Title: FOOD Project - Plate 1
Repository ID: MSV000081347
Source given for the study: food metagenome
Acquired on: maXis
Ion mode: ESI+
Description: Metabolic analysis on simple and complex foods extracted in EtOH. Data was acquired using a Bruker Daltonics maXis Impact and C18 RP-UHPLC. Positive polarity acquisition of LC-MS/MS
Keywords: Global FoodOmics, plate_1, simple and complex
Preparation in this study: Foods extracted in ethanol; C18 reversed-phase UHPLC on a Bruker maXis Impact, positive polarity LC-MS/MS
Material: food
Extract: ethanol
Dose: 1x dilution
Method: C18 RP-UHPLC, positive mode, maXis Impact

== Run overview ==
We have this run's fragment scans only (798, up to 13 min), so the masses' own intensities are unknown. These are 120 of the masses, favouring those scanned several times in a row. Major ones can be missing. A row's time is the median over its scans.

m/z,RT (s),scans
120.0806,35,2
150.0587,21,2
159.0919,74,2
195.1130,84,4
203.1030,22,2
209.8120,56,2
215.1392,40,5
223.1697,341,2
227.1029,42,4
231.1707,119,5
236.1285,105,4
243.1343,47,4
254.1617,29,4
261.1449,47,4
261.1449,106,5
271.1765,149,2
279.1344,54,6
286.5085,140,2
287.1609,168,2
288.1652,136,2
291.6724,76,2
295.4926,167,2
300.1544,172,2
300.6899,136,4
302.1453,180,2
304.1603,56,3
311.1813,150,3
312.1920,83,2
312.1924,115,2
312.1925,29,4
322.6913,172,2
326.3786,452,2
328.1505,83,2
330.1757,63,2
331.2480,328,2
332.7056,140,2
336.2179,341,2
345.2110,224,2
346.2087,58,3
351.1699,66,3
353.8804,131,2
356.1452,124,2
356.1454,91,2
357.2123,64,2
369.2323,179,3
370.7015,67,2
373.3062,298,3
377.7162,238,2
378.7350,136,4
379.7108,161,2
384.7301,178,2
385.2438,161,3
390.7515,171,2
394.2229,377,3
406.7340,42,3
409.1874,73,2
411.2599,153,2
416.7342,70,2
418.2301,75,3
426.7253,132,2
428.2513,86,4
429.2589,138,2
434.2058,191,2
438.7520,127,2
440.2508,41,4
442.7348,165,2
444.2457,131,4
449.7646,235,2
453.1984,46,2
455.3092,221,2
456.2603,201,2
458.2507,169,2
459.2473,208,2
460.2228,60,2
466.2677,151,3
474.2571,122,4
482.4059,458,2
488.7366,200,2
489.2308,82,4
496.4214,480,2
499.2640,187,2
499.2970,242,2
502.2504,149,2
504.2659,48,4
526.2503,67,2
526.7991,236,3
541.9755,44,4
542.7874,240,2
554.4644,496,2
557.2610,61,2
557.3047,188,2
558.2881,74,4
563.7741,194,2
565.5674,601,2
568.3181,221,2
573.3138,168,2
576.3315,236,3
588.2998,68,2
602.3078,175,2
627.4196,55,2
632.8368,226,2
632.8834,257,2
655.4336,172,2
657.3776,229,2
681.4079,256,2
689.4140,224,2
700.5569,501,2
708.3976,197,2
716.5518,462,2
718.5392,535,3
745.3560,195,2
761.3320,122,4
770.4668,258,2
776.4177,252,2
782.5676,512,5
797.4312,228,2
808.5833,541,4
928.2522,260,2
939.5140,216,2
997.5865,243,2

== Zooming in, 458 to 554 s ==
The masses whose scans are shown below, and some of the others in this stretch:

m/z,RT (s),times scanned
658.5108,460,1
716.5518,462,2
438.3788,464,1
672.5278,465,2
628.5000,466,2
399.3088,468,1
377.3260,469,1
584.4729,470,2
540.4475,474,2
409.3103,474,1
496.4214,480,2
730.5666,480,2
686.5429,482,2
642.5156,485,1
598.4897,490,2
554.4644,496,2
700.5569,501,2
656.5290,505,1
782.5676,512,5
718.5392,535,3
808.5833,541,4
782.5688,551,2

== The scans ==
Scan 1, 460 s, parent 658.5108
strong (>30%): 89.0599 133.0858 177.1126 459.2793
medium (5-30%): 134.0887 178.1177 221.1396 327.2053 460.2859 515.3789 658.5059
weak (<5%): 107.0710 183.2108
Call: C33H72NO11+; most likely C33H68O11 as [M+NH4]+. No structure assigned. Likely class: Organooxygen compounds.
Structure candidates for C33H68O11 [M+NH4]+, most likely first:
- CCCCCCCCCCCC(C)OCCOCCOCCOCCOCCOCCOCCOCCOCCOCCO 0.13
- C13-Alcohol-10-ethoxylate, CCCCCCCCCCCCCOCCOCCOCCOCCOCCOCCOCCOCCOCCOCCO 0.11
- none of these 0.76
Fragment ions:
- 658.5059 C33H72NO11+ precursor
- 459.2793 C20H43O11+ (C13H29N lost)
- 183.2108 C13H27+
- 177.1126 C8H17O4+
- 133.0858 C6H13O3+
- 107.0710 C4H11O3+
- 89.0599 C4H9O2+

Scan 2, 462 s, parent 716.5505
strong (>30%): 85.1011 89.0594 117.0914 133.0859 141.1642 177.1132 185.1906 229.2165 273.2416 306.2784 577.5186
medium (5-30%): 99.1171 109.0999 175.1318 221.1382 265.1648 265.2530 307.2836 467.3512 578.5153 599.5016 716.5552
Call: Fragments with one fitting formula: 141.1642 C10H21+, 133.0859 C6H13O3+, 117.0914 C6H13O2+, 99.1171 C7H15+, 89.0594 C4H9O2+, 85.1011 C6H13+. Possible markers: 133.0859 (polyethylene glycol unit), 89.0594 (polyethylene glycol unit).

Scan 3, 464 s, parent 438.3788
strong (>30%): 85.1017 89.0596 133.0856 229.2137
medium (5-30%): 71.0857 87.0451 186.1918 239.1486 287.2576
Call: C23H52NO6+; most likely C23H48O6 as [M+NH4]+. No structure assigned.
Fragment ions:
- 239.1486 C10H23O6+ (C13H29N lost)
- 87.0451 C4H7O2+
- 85.1017 C6H13+
- 71.0857 C5H11+

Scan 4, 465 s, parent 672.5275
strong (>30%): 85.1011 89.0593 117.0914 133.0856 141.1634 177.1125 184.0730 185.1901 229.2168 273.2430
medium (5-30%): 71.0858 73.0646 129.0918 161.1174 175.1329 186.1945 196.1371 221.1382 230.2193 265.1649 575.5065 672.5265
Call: Fragments with one fitting formula: 161.1174 C8H17O3+, 141.1634 C10H21+, 117.0914 C6H13O2+, 89.0593 C4H9O2+, 85.1011 C6H13+, 73.0646 C4H9O+, 71.0858 C5H11+. Possible markers: 89.0593 (polyethylene glycol unit).

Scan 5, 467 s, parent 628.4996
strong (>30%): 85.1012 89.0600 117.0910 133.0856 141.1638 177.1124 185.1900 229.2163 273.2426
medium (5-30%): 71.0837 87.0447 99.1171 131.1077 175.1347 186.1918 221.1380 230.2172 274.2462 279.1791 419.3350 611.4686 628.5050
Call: Ion formula probably C32H70NO10+. This spectrum alone may not be enough to confirm it.
Structure candidates for C32H66O10 [M+NH4]+, most likely first:
- CCCCCCCCCCOCC(C)OCC(C)OCC(C)OCC(C)OCCOCCOCCOCCOCCO (in silico) 0.13
- none of these 0.87
Fragment ions:
- 628.5050 C32H70NO10+ precursor
- 273.2426 C16H33O3+
- 229.2163 C14H29O2+
- 221.1380 C10H21O5+
- 185.1900 C12H25O+
- 177.1124 C8H17O4+
- 175.1347 C12H17N+•
- 141.1638 C10H21+
- 133.0856 C6H13O3+
- 131.1077 C7H15O2+
- 117.0910 C6H13O2+
- 99.1171 C7H15+
- 89.0600 C4H9O2+
- 87.0447 C4H7O2+
- 85.1012 C6H13+

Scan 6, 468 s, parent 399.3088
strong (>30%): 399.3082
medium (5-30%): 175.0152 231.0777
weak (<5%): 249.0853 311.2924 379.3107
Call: Ion formula probably C21H44NaO5+. Another ion of the same compound would help confirm this.

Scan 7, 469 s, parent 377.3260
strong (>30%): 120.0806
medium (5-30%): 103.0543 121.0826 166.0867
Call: Fragments with one fitting formula: 166.0867 C9H12NO2+, 120.0806 C8H10N+, 103.0543 C8H7+. Possible markers: 120.0806 (phenylalanine immonium).

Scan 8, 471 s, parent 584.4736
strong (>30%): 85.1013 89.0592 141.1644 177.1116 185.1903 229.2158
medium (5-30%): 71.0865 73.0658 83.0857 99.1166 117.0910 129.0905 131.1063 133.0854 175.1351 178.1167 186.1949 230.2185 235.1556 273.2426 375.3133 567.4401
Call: [M+NH4]+ of C30H62O9; a weak lead is CCCCCCCCCCCCCCOCCOCCOCCOCCOCCOCCOCCOCCO or something close to it.
Fragment ions:
- 273.2426 C16H33O3+
- 229.2158 C14H29O2+
- 185.1903 C12H25O+
- 177.1116 C8H17O4+
- 141.1644 C10H21+
- 133.0854 C6H13O3+
- 131.1063 C7H15O2+
- 129.0905 C7H13O2+
- 117.0910 C6H13O2+
- 99.1166 C7H15+
- 89.0592 C4H9O2+
- 85.1013 C6H13+
- 83.0857 C6H11+
- 73.0658 C4H9O+
- 71.0865 C5H11+

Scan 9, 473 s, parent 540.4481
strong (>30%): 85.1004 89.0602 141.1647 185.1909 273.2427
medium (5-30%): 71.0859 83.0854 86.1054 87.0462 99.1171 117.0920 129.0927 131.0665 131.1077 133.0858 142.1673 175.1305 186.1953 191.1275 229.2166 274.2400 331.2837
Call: C28H62NO8+; most likely C28H58O8 as [M+NH4]+. No structure assigned.
Fragment ions:
- 273.2427 C16H33O3+
- 229.2166 C14H29O2+
- 191.1275 C9H19O4+
- 185.1909 C12H25O+
- 141.1647 C10H21+
- 131.1077 C7H15O2+
- 117.0920 C6H13O2+
- 99.1171 C7H15+
- 85.1004 C6H13+
- 83.0854 C6H11+
- 71.0859 C5H11+

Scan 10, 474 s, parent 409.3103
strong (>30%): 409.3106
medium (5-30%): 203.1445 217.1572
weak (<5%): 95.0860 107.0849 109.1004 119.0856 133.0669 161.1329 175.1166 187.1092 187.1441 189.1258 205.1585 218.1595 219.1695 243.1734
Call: Ion formula probably C28H41O2+.

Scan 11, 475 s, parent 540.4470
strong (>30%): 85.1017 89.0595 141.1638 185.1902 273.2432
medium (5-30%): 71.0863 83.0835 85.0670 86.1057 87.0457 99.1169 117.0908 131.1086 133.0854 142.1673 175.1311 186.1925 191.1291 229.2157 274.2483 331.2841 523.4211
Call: C28H62NO8+; most likely C28H58O8 as [M+NH4]+. No structure assigned.
Fragment ions:
- 523.4211 C28H59O8+ (NH3 lost)
- 273.2432 C16H33O3+
- 229.2157 C14H29O2+
- 185.1902 C12H25O+
- 141.1638 C10H21+
- 117.0908 C6H13O2+
- 99.1169 C7H15+
- 85.1017 C6H13+
- 71.0863 C5H11+

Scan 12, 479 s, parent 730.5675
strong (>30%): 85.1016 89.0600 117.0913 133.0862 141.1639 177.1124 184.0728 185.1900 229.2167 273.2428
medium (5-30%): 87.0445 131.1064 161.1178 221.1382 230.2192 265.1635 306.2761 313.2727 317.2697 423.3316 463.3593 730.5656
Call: Fragments with one fitting formula: 161.1178 C8H17O3+, 141.1639 C10H21+, 133.0862 C6H13O3+, 131.1064 C7H15O2+, 117.0913 C6H13O2+, 89.0600 C4H9O2+, 87.0445 C4H7O2+, 85.1016 C6H13+. Possible markers: 133.0862 (polyethylene glycol unit), 89.0600 (polyethylene glycol unit).

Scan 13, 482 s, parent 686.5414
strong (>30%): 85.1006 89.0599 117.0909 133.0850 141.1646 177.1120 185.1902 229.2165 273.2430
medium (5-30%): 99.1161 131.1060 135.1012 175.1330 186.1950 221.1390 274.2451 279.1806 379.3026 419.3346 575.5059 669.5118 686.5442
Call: [M+NH4]+ of C35H72O11; a weak lead is CCCCCCCCCCOCCOCCOCCOCCOCCOCCOCCOCCOCCOCCOCCCCC or something close to it.
Fragment ions:
- 686.5442 C35H76NO11+ precursor
- 279.1806 C13H27O6+
- 273.2430 C16H33O3+
- 229.2165 C14H29O2+
- 221.1390 C10H21O5+
- 185.1902 C12H25O+
- 177.1120 C8H17O4+
- 175.1330 C9H19O3+
- 141.1646 C10H21+
- 135.1012 C6H15O3+
- 131.1060 C7H15O2+
- 117.0909 C6H13O2+
- 99.1161 C7H15+
- 89.0599 C4H9O2+
- 85.1006 C6H13+

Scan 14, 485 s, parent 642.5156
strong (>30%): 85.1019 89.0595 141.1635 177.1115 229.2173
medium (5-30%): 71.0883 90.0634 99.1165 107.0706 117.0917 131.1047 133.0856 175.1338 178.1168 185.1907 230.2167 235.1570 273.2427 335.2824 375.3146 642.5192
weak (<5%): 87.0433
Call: C33H72NO10+; most likely C33H68O10 as [M+NH4]+. No structure assigned.
Structure candidates for C33H68O10 [M+NH4]+, most likely first:
- CCCCCCCCCCOCCOCCOCCOCCOCCOCCOCCOCCOCCOCCCCC 0.10
- CCCCCCCCCCOCCOCCOCCOCCOCCOCCOCCOCCOCCOCC(C)CC 0.06
- none of these 0.84
Fragment ions:
- 642.5192 C33H72NO10+ precursor
- 273.2427 C16H33O3+
- 235.1570 C14H21NO2+•
- 229.2173 C14H29O2+
- 185.1907 C12H25O+
- 177.1115 C8H17O4+
- 175.1338 C9H19O3+
- 141.1635 C10H21+
- 133.0856 C6H13O3+
- 117.0917 C6H13O2+
- 107.0706 C4H11O3+
- 99.1165 C7H15+
- 89.0595 C4H9O2+
- 87.0433 C4H7O2+
- 85.1019 C6H13+

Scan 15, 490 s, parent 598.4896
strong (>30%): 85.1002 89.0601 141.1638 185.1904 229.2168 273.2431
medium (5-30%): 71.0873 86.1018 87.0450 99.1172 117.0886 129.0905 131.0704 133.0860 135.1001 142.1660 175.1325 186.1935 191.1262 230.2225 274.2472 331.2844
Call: C31H68NO9+; most likely C31H64O9 as [M+NH4]+. No structure assigned.
Fragment ions:
- 273.2431 C16H33O3+
- 229.2168 C14H29O2+
- 185.1904 C12H25O+
- 175.1325 C9H19O3+
- 141.1638 C10H21+
- 131.0704 C6H11O3+
- 129.0905 C7H13O2+
- 99.1172 C7H15+
- 87.0450 C4H7O2+
- 85.1002 C6H13+

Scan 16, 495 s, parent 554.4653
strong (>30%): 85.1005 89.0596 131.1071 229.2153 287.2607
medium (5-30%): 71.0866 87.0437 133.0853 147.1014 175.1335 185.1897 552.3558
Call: Composition C29H64NO8+; not identified further. Likely class: Organooxygen compounds.
Fragment ions:
- 287.2607 C20H33N+•
- 229.2153 C14H29O2+
- 185.1897 C12H25O+
- 175.1335 C9H19O3+
- 147.1014 C7H15O3+
- 131.1071 C7H15O2+
- 87.0437 C4H7O2+
- 85.1005 C6H13+

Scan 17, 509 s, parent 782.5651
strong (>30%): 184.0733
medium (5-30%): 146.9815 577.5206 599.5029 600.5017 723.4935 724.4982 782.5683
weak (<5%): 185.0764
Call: Composition C42H82NNaO8P+; not identified further. Likely class: Glycerophospholipids.
Fragment ions:
- 782.5683 C42H82NNaO8P+ precursor
- 723.4935 C39H73NaO8P+ (C3H9N lost)
- 577.5206 C37H69O4+
- 146.9815 C2H5NaO4P+

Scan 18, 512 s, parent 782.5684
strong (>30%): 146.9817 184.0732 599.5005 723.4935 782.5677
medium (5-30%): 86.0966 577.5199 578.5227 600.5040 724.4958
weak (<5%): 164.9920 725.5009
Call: Composition C42H82NNaO8P+; not identified further.
Fragment ions:
- 782.5677 C42H82NNaO8P+ precursor
- 723.4935 C39H73NaO8P+ (C3H9N lost)
- 599.5005 C37H68NaO4+ (C5H14NO4P lost)
- 577.5199 C37H69O4+
- 164.9920 C2H7NaO5P+
- 146.9817 C2H5NaO4P+
- 86.0966 C5H12N+

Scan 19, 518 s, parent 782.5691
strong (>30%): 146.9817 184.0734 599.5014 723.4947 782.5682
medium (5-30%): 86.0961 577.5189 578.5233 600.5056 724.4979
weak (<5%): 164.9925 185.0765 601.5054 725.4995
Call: Composition C42H82NNaO8P+; not identified further.
Fragment ions:
- 782.5682 C42H82NNaO8P+ precursor
- 723.4947 C39H73NaO8P+ (C3H9N lost)
- 164.9925 C2H7NaO5P+
- 146.9817 C2H5NaO4P+
- 86.0961 C5H12N+

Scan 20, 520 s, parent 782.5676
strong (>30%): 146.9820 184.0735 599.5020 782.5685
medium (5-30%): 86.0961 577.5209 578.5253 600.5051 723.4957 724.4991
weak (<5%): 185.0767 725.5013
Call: Composition C42H82NNaO8P+; not identified further.
Fragment ions:
- 782.5685 C42H82NNaO8P+ precursor
- 723.4957 C39H73NaO8P+ (C3H9N lost)
- 577.5209 C37H69O4+
- 146.9820 C2H5NaO4P+
- 86.0961 C5H12N+

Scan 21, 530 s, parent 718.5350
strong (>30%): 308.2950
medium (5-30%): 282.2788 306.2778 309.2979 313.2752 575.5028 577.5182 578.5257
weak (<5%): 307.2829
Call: [M+H]+ of PE 34:1, C39H76NO8P.
Fragment ions:
- 578.5257 C33H73NO4P+ (C6H4O4 lost)
- 577.5182 C37H69O4+ (C2H8NO4P lost)
- 575.5028 C37H67O4+
- 308.2950 C20H38NO+
- 282.2788 C18H36NO+

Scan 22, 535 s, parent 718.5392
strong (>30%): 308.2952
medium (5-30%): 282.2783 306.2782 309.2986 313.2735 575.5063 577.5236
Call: [M+H]+ of PE 34:1, C39H76NO8P.
Fragment ions:
- 313.2735 C19H37O3+
- 308.2952 C20H38NO+
- 306.2782 C20H36NO+
- 282.2783 C18H36NO+

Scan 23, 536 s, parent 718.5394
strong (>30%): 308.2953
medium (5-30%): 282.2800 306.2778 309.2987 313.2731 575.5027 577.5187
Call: [M+H]+ of PE 34:1, C39H76NO8P.
Fragment ions:
- 577.5187 C37H69O4+ (C2H8NO4P lost)
- 575.5027 C37H67O4+
- 313.2731 C19H37O3+
- 308.2953 C20H38NO+
- 282.2800 C18H36NO+

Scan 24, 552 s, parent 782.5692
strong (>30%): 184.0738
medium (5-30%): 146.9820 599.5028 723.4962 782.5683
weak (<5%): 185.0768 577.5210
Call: Composition C42H82NNaO8P+; not identified further.
Fragment ions:
- 782.5683 C42H82NNaO8P+ precursor
- 723.4962 C39H73NaO8P+ (C3H9N lost)
- 577.5210 C37H69O4+
- 146.9820 C2H5NaO4P+

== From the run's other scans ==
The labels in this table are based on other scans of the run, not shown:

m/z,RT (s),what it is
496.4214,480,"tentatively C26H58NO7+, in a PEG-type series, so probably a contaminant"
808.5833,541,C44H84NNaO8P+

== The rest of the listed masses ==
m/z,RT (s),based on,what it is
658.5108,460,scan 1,"probably C33H68O11 [M+NH4]+, in a PEG-type series, so probably a contaminant"
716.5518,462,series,"likely a PEG-type polymer or detergent, one of a series with steps of C2H4O"
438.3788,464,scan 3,"probably C23H48O6 [M+NH4]+, in a PEG-type series, so probably a contaminant"
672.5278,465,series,"likely a PEG-type polymer or detergent, one of a series with steps of C2H4O"
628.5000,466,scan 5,"tentatively C32H70NO10+, in a PEG-type series, so probably a contaminant"
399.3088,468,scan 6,tentatively C21H44NaO5+
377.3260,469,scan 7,unlabelled
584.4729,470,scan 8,"tentatively CCCCCCCCCCCCCCOCCOCCOCCOCCOCCOCCOCCOCCO or an isomer, C30H62O9 [M+NH4]+, usually a lab contaminant"
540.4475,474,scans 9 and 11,"probably C28H58O8 [M+NH4]+, in a PEG-type series, so probably a contaminant"
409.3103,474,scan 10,tentatively C28H41O2+
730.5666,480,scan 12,unlabelled
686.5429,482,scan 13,"tentatively CCCCCCCCCCOCCOCCOCCOCCOCCOCCOCCOCCOCCOCCOCCCCC or an isomer, C35H72O11 [M+NH4]+, usually a lab contaminant"
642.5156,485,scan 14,probably C33H68O10 [M+NH4]+
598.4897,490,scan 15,probably C31H64O9 [M+NH4]+
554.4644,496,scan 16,C29H64NO8+
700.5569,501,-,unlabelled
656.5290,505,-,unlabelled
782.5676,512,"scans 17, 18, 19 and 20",C42H82NNaO8P+
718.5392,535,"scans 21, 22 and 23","PE 34:1, C39H76NO8P [M+H]+"
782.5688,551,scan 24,C42H82NNaO8P+